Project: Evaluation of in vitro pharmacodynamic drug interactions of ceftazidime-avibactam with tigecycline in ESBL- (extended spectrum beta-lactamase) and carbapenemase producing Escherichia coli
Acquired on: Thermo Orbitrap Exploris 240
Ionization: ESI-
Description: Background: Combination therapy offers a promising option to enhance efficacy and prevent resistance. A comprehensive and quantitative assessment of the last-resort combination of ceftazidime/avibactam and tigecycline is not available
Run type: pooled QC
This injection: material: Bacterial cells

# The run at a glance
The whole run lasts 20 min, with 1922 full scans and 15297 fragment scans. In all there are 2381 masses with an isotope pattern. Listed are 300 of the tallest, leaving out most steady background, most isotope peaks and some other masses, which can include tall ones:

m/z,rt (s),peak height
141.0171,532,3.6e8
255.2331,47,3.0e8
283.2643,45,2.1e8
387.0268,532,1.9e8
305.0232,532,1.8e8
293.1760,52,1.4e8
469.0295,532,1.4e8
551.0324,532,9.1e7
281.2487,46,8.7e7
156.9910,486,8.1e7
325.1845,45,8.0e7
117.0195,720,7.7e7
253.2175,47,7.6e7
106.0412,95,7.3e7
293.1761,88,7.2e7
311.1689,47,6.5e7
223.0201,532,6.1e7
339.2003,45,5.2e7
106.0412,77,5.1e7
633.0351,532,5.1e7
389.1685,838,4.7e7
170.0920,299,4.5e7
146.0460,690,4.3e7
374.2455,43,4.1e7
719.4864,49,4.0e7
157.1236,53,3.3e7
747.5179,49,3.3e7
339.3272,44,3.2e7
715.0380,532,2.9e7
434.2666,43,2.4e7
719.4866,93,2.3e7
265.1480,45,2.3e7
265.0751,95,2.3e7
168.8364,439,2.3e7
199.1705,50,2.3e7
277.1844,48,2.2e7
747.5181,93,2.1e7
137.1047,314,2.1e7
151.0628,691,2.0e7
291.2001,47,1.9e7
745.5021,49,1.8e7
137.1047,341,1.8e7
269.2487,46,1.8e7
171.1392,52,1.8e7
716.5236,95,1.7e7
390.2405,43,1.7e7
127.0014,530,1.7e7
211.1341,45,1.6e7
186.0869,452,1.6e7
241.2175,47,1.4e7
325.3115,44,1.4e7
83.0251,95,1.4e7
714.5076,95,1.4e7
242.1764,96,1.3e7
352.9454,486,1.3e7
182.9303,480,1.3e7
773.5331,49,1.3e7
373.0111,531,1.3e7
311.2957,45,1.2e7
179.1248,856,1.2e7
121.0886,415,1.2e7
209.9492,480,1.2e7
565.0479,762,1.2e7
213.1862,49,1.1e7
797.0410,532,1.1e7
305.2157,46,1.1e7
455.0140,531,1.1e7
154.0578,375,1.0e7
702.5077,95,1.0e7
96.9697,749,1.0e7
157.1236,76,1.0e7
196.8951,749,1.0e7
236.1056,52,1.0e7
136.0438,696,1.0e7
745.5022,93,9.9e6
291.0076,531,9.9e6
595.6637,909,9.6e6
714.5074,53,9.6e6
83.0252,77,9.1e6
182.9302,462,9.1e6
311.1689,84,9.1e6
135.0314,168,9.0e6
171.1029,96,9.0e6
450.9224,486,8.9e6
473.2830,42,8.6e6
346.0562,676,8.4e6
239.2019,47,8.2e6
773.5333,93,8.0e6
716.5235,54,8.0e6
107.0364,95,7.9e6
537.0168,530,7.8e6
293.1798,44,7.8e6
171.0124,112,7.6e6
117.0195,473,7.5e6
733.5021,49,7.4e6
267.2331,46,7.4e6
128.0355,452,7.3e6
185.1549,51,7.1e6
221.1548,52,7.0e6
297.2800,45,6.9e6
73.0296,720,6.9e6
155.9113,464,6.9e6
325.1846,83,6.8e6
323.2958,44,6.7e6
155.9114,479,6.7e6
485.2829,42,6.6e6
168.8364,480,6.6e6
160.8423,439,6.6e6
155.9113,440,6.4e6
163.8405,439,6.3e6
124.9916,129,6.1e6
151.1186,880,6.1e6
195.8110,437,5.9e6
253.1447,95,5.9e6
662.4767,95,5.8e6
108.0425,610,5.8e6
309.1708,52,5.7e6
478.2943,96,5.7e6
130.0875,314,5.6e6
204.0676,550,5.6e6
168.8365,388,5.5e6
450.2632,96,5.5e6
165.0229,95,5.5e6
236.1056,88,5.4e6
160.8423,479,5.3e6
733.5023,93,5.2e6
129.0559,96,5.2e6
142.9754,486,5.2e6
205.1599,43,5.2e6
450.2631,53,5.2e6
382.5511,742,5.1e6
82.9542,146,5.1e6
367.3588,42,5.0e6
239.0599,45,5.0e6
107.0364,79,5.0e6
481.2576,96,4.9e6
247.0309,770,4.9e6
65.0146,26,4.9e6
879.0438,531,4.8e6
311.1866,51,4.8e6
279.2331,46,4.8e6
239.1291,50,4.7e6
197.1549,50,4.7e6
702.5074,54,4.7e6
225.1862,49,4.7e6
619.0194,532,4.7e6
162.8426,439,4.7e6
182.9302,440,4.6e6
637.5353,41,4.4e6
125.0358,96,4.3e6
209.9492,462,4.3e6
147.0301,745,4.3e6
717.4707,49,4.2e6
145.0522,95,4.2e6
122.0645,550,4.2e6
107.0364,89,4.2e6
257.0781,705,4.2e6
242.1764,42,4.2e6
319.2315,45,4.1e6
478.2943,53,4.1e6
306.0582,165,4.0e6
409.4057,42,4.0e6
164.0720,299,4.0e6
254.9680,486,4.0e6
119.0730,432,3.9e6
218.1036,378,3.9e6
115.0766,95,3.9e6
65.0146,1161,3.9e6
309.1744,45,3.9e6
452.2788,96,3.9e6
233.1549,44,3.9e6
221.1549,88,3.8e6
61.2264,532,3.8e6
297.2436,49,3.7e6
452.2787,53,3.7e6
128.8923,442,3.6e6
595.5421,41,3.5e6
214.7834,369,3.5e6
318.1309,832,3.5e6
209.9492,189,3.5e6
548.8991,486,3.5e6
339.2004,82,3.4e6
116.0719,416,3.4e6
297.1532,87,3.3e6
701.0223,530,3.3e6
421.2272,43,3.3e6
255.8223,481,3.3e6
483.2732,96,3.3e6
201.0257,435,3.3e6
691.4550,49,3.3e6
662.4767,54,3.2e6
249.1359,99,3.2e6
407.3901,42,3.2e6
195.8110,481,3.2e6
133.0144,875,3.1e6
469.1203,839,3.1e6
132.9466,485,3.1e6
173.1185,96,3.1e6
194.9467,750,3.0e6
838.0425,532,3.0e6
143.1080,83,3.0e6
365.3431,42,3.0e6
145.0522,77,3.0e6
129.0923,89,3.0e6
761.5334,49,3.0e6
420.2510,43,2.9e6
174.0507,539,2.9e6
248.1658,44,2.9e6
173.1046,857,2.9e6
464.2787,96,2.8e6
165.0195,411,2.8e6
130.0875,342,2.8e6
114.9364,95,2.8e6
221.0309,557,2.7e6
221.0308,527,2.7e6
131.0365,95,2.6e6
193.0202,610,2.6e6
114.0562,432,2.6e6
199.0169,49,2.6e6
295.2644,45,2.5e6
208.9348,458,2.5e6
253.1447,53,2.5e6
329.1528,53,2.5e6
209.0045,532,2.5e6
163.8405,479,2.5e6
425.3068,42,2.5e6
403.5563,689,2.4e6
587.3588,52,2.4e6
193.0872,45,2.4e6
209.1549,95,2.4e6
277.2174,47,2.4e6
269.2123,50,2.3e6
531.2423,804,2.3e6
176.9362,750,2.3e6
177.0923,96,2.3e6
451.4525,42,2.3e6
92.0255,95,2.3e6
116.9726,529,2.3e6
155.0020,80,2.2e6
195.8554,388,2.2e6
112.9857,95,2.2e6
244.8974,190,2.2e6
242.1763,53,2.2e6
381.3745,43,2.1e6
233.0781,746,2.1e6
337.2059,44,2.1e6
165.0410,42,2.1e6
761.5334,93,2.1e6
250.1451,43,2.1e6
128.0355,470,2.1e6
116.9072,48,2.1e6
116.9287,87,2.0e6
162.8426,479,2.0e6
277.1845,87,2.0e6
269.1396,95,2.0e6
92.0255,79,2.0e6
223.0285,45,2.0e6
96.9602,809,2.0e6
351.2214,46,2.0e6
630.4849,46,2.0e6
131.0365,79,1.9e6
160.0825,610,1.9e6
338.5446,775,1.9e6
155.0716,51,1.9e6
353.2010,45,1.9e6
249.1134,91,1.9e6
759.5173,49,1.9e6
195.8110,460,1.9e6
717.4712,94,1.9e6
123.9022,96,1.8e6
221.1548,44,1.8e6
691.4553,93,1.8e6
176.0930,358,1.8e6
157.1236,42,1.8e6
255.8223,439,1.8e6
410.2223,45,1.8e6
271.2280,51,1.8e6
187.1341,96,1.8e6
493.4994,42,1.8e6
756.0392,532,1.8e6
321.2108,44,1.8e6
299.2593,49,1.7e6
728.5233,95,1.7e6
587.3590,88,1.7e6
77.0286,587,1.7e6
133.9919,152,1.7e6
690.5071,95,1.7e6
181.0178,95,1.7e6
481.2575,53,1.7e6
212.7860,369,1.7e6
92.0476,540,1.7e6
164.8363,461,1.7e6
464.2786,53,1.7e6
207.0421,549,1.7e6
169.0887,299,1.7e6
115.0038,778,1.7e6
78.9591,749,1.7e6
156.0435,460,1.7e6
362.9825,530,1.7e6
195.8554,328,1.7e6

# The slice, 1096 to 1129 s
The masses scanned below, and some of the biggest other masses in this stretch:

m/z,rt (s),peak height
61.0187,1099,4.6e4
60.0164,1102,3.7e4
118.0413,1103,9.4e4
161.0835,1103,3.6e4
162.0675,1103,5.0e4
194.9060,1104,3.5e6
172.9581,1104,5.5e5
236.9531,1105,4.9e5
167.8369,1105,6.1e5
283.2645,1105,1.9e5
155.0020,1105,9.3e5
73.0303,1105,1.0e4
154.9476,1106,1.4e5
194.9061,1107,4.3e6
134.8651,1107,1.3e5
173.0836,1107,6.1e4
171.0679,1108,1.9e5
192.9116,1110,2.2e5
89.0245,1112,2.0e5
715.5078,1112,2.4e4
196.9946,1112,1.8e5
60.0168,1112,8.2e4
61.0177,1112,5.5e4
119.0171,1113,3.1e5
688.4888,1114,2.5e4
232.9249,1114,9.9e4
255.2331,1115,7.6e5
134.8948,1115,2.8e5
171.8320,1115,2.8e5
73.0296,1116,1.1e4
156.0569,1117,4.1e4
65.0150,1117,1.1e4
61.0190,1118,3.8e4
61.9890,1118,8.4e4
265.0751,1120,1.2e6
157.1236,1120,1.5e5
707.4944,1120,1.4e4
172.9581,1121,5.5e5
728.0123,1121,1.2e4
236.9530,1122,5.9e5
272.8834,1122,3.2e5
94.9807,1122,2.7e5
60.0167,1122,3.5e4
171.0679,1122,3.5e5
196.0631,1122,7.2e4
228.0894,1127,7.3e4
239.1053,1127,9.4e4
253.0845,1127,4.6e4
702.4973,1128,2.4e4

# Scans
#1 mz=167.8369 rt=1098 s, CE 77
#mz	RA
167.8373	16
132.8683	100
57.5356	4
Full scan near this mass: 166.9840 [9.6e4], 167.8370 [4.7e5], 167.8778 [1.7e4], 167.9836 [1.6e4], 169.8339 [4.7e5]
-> Likely inorganic or metal-containing ion. This scan alone may not settle the call.

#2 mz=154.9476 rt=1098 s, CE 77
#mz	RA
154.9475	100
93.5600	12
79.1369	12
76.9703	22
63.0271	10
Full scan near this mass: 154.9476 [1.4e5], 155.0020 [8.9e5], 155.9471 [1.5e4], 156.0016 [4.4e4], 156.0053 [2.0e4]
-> Best ion formula, uncertain: C2H3O4S2-. This scan alone may not settle the call. The spectrum may be mixed.

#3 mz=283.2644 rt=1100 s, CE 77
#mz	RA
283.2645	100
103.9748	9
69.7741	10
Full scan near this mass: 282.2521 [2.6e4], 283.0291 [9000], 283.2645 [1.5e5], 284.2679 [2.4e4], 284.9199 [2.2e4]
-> Best ion formula, uncertain: C18H35O2-. This scan alone may not settle the call.

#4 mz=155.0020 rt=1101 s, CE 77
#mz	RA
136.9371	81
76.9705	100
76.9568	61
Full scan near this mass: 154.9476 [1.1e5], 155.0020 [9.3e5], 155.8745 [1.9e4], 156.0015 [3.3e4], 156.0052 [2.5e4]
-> Best ion formula, uncertain: C3H7O5S-.

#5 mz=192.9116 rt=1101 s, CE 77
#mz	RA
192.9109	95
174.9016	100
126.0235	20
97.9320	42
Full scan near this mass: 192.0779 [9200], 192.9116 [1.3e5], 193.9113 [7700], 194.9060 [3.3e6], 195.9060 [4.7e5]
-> Likely inorganic or metal-containing ion. This scan alone may not settle the call.

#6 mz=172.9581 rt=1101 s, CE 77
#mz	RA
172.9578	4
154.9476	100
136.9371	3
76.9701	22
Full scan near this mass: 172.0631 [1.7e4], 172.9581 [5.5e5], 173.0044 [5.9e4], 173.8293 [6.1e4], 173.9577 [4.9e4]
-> Best ion formula, uncertain: C2H5O5S2-. This scan alone may not settle the call.
Annotated peaks: m/z 76.9701 CHO2S- (CH4O3S lost); m/z 154.9476 C2H3O4S2- (H2O lost); m/z 172.9578 C2H5O5S2- (precursor)

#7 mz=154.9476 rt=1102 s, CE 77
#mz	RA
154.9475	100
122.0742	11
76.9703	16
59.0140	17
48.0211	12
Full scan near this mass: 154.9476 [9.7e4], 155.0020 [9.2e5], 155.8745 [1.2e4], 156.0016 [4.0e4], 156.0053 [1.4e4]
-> Best ion formula, uncertain: C2H3O4S2-. This scan alone may not settle the call. The spectrum may be mixed.
Annotated peaks: m/z 59.0140 C2H3O2- (O2S2 lost); m/z 76.9703 CHO2S- (CH2O2S lost); m/z 154.9475 C2H3O4S2- (precursor)

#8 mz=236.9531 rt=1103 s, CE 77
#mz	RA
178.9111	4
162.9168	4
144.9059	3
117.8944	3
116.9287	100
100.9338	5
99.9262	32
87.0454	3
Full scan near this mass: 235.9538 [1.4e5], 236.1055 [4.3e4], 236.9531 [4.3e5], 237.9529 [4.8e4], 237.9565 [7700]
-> Likely inorganic or metal-containing ion. This scan alone may not settle the call.

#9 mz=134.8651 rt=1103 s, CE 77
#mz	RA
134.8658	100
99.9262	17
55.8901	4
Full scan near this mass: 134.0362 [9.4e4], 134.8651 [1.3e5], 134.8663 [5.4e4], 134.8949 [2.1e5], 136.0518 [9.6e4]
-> Likely inorganic or metal-containing ion. This scan alone may not settle the call. The spectrum may be mixed.

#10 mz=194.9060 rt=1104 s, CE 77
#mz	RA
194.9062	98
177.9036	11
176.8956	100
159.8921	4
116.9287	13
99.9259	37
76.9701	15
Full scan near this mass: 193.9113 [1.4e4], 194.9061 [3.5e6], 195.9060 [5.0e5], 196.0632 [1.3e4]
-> Likely inorganic or metal-containing ion.

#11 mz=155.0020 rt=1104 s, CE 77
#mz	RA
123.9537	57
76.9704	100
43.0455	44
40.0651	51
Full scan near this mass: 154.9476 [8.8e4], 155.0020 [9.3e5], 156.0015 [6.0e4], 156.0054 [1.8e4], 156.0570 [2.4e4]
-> Best ion formula, uncertain: C3H7O5S-.

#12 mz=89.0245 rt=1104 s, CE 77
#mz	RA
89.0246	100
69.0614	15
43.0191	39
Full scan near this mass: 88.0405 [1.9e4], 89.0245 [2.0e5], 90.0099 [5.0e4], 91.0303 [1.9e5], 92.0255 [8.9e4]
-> Composition C3H5O3-; not identified further. This scan alone may not settle the call.
Annotated peaks: m/z 43.0191 C2H3O- (CH2O2 lost); m/z 89.0246 C3H5O3- (precursor)

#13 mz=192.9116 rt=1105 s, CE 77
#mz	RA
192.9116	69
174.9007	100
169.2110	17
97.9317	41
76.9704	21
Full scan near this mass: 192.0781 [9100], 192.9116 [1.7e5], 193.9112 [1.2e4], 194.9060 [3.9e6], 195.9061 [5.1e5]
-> Likely inorganic or metal-containing ion. This scan alone may not settle the call.

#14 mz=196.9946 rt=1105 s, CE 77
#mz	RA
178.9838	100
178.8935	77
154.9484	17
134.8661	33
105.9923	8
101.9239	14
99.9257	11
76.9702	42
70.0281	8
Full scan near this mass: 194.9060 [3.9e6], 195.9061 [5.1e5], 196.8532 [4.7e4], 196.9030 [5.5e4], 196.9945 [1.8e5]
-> Likely inorganic or metal-containing ion. The spectrum may be mixed.

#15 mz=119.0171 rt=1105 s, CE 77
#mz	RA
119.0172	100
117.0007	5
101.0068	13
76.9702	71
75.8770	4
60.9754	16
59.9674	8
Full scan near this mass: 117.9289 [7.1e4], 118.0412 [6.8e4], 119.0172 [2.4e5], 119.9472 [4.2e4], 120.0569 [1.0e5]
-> Best ion formula, uncertain: C4H7O2S-. Class: Sulfonyls.
Annotated peaks: m/z 60.9754 CHOS- (C3H6O lost); m/z 76.9702 CHO2S- (C3H6 lost); m/z 101.0068 C4H5OS- (H2O lost); m/z 119.0172 C4H7O2S- (precursor)

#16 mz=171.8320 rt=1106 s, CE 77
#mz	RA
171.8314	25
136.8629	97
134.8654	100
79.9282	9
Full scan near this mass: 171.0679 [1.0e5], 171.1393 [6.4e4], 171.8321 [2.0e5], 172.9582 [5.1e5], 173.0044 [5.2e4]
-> Likely inorganic or metal-containing ion. This scan alone may not settle the call.

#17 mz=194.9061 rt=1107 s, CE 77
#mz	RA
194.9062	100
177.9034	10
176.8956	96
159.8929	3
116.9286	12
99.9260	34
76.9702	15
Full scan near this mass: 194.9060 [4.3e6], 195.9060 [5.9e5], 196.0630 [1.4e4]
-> Likely inorganic or metal-containing ion.

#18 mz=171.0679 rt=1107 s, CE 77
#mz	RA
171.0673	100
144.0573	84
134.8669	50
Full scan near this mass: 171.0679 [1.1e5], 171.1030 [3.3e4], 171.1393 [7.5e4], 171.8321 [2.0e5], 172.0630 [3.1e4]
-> C9H7N4-; most likely C9H8N4 as [M-H]-. No structure assigned. This scan alone may not settle the call. The spectrum may be mixed.
Structure candidates for C9H8N4 [M-H]-, most likely first: 2,2-dimethylpropane-1,1,3,3-tetracarbonitrile, CC(C)(C(C#N)C#N)C(C#N)C#N (0.06); 2-ethylpropane-1,1,3,3-tetracarbonitrile, CCC(C(C#N)C#N)C(C#N)C#N (0.06); 2-amino-4,6-dimethylpyridine-3,5-dicarbonitrile, Cc1nc(N)c(C#N)c(C)c1C#N (0.06); 3,3-bis(cyanomethyl)pentanedinitrile, N#CCC(CC#N)(CC#N)CC#N (0.03); none of these (0.79)
Annotated peaks: m/z 144.0573 C8H6N3- (HCN lost); m/z 171.0673 C9H7N4- (precursor)

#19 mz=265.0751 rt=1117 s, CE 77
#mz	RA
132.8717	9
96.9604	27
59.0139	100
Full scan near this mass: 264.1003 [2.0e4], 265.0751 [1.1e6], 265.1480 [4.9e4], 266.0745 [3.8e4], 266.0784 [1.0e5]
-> Best ion formula, uncertain: C10H17O6S-.
Annotated peaks: m/z 59.0139 C2H3O2-; m/z 96.9604 HO4S- (C10H16O2 lost)

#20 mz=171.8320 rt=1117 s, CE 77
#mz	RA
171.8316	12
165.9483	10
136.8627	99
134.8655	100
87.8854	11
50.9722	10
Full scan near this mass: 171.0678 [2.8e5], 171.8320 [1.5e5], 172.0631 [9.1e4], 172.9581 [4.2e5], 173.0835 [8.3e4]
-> Likely inorganic or metal-containing ion. This scan alone may not settle the call. The spectrum may be mixed.

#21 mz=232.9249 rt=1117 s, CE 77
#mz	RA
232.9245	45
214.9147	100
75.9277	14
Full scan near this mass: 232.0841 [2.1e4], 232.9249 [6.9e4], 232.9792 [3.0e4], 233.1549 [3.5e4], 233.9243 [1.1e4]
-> Likely inorganic or metal-containing ion. This scan alone may not settle the call. The spectrum may be mixed.

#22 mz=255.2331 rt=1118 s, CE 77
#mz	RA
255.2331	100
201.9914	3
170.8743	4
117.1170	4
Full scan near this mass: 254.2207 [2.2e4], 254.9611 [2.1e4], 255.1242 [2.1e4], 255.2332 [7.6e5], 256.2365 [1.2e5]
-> Composition C16H31O2-; not identified further.

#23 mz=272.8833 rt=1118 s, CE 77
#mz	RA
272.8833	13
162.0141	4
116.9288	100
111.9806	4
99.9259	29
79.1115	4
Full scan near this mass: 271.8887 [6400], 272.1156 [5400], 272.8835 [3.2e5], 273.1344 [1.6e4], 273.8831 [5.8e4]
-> Likely inorganic or metal-containing ion.

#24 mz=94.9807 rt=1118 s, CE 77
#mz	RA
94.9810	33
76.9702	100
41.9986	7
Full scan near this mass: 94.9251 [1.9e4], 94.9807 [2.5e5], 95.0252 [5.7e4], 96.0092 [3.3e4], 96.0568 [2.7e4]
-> CH3O3S-; most likely CH4O3S as [M-H]-. No structure assigned. This scan alone may not settle the call.
Structure candidates for CH4O3S [M-H]-, most likely first: Methanesulfonic acid, CS(=O)(=O)O (0.29); C=S(=O)(O)O (0.05); hydroxymethanesulfinic acid, O=S(O)CO (0.03); none of these (0.63)
Annotated peaks: m/z 76.9702 CHO2S- (H2O lost); m/z 94.9810 CH3O3S- (precursor)

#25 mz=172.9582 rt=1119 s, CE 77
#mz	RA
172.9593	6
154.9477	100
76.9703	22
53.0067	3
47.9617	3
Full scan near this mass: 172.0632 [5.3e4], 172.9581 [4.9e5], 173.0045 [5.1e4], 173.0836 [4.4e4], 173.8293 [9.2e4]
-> Likely inorganic or metal-containing ion.

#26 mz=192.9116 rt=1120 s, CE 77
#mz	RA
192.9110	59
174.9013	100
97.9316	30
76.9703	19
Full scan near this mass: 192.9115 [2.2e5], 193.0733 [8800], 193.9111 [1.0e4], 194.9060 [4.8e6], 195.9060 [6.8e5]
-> Likely inorganic or metal-containing ion. This scan alone may not settle the call.

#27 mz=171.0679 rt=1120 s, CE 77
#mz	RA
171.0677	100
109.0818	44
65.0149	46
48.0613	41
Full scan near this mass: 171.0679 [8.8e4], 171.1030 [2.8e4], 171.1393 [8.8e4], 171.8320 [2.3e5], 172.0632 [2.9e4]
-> Best ion formula, uncertain: C9H7N4-. The spectrum may be mixed.

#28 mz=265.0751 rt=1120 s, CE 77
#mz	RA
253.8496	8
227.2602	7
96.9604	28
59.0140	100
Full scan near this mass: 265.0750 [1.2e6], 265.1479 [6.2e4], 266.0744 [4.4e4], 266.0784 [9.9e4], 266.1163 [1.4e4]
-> Best ion formula, uncertain: C10H17O6S-.
Annotated peaks: m/z 59.0140 C2H3O2-; m/z 96.9604 HO4S- (C10H16O2 lost)

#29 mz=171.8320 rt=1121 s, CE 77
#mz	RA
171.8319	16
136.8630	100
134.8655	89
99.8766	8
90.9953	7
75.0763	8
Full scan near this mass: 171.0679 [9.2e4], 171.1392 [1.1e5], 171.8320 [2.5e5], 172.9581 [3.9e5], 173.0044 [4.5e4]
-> Likely inorganic or metal-containing ion. This scan alone may not settle the call.

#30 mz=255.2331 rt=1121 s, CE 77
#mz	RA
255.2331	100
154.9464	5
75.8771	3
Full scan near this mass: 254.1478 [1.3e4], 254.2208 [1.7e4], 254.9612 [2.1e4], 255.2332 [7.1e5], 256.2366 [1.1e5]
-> Composition C16H31O2-; not identified further. This scan alone may not settle the call.

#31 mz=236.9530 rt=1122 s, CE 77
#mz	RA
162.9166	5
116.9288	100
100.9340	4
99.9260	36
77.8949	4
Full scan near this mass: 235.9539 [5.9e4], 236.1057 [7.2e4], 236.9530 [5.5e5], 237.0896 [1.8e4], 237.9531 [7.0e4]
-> Likely metal adduct ion.

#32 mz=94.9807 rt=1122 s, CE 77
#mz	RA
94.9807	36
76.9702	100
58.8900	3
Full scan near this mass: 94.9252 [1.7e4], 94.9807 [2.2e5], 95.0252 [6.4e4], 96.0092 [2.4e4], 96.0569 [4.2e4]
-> Composition CH3O3S-; not identified further. This scan alone may not settle the call.
Structure candidates for CH4O3S [M-H]-, most likely first: Methanesulfonic acid, CS(=O)(=O)O (0.22); C=S(=O)(O)O (0.05); none of these (0.73)
Annotated peaks: m/z 76.9702 CHO2S- (H2O lost); m/z 94.9807 CH3O3S- (precursor)

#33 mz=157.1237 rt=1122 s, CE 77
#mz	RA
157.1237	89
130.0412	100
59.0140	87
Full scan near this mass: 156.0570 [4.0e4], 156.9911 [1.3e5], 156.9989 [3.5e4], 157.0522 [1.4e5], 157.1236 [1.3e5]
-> Composition C9H17O2-; not identified further. The spectrum may be mixed.

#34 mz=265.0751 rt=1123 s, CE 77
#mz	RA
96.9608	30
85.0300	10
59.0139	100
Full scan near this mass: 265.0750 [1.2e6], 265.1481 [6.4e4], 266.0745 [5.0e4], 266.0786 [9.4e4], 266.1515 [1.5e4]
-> Composition C10H17O6S-; not identified further. This scan alone may not settle the call.
Annotated peaks: m/z 59.0139 C2H3O2-; m/z 85.0300 C4H5O2- (C6H12O4S lost); m/z 96.9608 HO4S- (C10H16O2 lost)

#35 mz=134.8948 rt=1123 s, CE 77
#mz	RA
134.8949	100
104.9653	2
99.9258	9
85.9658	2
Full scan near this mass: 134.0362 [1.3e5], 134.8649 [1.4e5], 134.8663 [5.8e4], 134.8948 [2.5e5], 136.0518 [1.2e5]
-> Likely inorganic or metal-containing ion. This scan alone may not settle the call. The spectrum may be mixed.

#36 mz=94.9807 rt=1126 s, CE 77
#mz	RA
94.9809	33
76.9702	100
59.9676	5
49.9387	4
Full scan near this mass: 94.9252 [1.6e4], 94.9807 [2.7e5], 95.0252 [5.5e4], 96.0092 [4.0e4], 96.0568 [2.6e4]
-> Composition CH3O3S-; not identified further. This scan alone may not settle the call.
Structure candidates for CH4O3S [M-H]-, most likely first: Methanesulfonic acid, CS(=O)(=O)O (0.22); C=S(=O)(O)O (0.05); none of these (0.73)
Annotated peaks: m/z 76.9702 CHO2S- (H2O lost); m/z 94.9809 CH3O3S- (precursor)

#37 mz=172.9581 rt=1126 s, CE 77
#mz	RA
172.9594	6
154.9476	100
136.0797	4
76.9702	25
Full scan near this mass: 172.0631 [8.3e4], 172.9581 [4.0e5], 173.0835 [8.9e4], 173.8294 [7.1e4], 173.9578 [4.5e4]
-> Best ion formula, uncertain: C2H5O5S2-. This scan alone may not settle the call.
Annotated peaks: m/z 76.9702 CHO2S- (CH4O3S lost); m/z 154.9476 C2H3O4S2- (H2O lost); m/z 172.9594 C2H5O5S2- (precursor)

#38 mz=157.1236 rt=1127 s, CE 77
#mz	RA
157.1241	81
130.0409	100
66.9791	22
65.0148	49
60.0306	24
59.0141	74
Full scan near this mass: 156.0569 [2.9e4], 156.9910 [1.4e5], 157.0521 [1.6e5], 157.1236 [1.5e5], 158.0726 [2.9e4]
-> C9H17O2-; most likely C9H18O2 as [M-H]-. No structure assigned. The spectrum may be mixed.

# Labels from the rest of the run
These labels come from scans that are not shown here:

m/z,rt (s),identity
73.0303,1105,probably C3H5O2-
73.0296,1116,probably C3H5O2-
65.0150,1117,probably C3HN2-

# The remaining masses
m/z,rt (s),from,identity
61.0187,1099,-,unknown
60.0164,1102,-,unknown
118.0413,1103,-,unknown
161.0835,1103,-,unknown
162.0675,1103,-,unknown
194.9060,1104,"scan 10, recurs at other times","probably an inorganic or metal-containing ion (perhaps background, or a peak's tail)"
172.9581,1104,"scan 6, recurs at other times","tentatively C2H5O5S2- (perhaps background, or a peak's tail)"
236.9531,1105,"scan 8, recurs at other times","probably an inorganic or metal-containing ion (perhaps background, or a peak's tail)"
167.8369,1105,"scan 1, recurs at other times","probably an inorganic or metal-containing ion (perhaps background, or a peak's tail)"
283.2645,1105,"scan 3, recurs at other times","tentatively C18H35O2- (perhaps background, or a peak's tail)"
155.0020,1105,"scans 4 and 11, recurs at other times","tentatively C3H7O5S- (perhaps background, or a peak's tail)"
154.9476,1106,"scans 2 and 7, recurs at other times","tentatively C2H3O4S2- (the spectrum may be mixed) (perhaps background, or a peak's tail)"
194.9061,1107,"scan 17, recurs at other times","probably an inorganic or metal-containing ion (perhaps background, or a peak's tail)"
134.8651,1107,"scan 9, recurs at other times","probably an inorganic or metal-containing ion (perhaps background, or a peak's tail)"
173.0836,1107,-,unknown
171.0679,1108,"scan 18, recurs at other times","probably C9H8N4 [M-H]- (the spectrum may be mixed) (perhaps background, or a peak's tail)"
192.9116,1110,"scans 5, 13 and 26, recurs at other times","probably an inorganic or metal-containing ion (perhaps background, or a peak's tail)"
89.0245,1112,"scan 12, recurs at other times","probably C3H5O3- (perhaps background, or a peak's tail)"
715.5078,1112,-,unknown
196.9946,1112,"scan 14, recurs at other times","probably an inorganic or metal-containing ion (perhaps background, or a peak's tail)"
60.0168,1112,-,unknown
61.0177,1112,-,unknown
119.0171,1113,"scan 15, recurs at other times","tentatively C4H7O2S- (perhaps background, or a peak's tail)"
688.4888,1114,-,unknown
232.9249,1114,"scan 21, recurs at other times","probably an inorganic or metal-containing ion (perhaps background, or a peak's tail)"
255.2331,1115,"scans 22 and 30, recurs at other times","probably C16H31O2- (perhaps background, or a peak's tail)"
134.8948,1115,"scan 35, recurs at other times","probably an inorganic or metal-containing ion (perhaps background, or a peak's tail)"
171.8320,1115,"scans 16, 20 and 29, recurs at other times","probably an inorganic or metal-containing ion (perhaps background, or a peak's tail)"
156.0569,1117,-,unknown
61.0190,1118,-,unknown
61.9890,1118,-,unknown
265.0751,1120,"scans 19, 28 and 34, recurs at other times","tentatively C10H17O6S- (perhaps background, or a peak's tail)"
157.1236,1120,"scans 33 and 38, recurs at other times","probably C9H18O2 [M-H]- (the spectrum may be mixed) (perhaps background, or a peak's tail)"
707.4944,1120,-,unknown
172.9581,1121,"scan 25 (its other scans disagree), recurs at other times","probably an inorganic or metal-containing ion (perhaps background, or a peak's tail)"
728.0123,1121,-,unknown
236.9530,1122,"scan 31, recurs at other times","probably a metal adduct ion (perhaps background, or a peak's tail)"
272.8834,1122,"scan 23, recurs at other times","probably an inorganic or metal-containing ion (perhaps background, or a peak's tail)"
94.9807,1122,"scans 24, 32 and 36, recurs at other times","probably CH4O3S [M-H]- (perhaps background, or a peak's tail)"
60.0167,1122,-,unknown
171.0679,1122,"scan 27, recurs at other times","tentatively C9H7N4- (the spectrum may be mixed) (perhaps background, or a peak's tail)"
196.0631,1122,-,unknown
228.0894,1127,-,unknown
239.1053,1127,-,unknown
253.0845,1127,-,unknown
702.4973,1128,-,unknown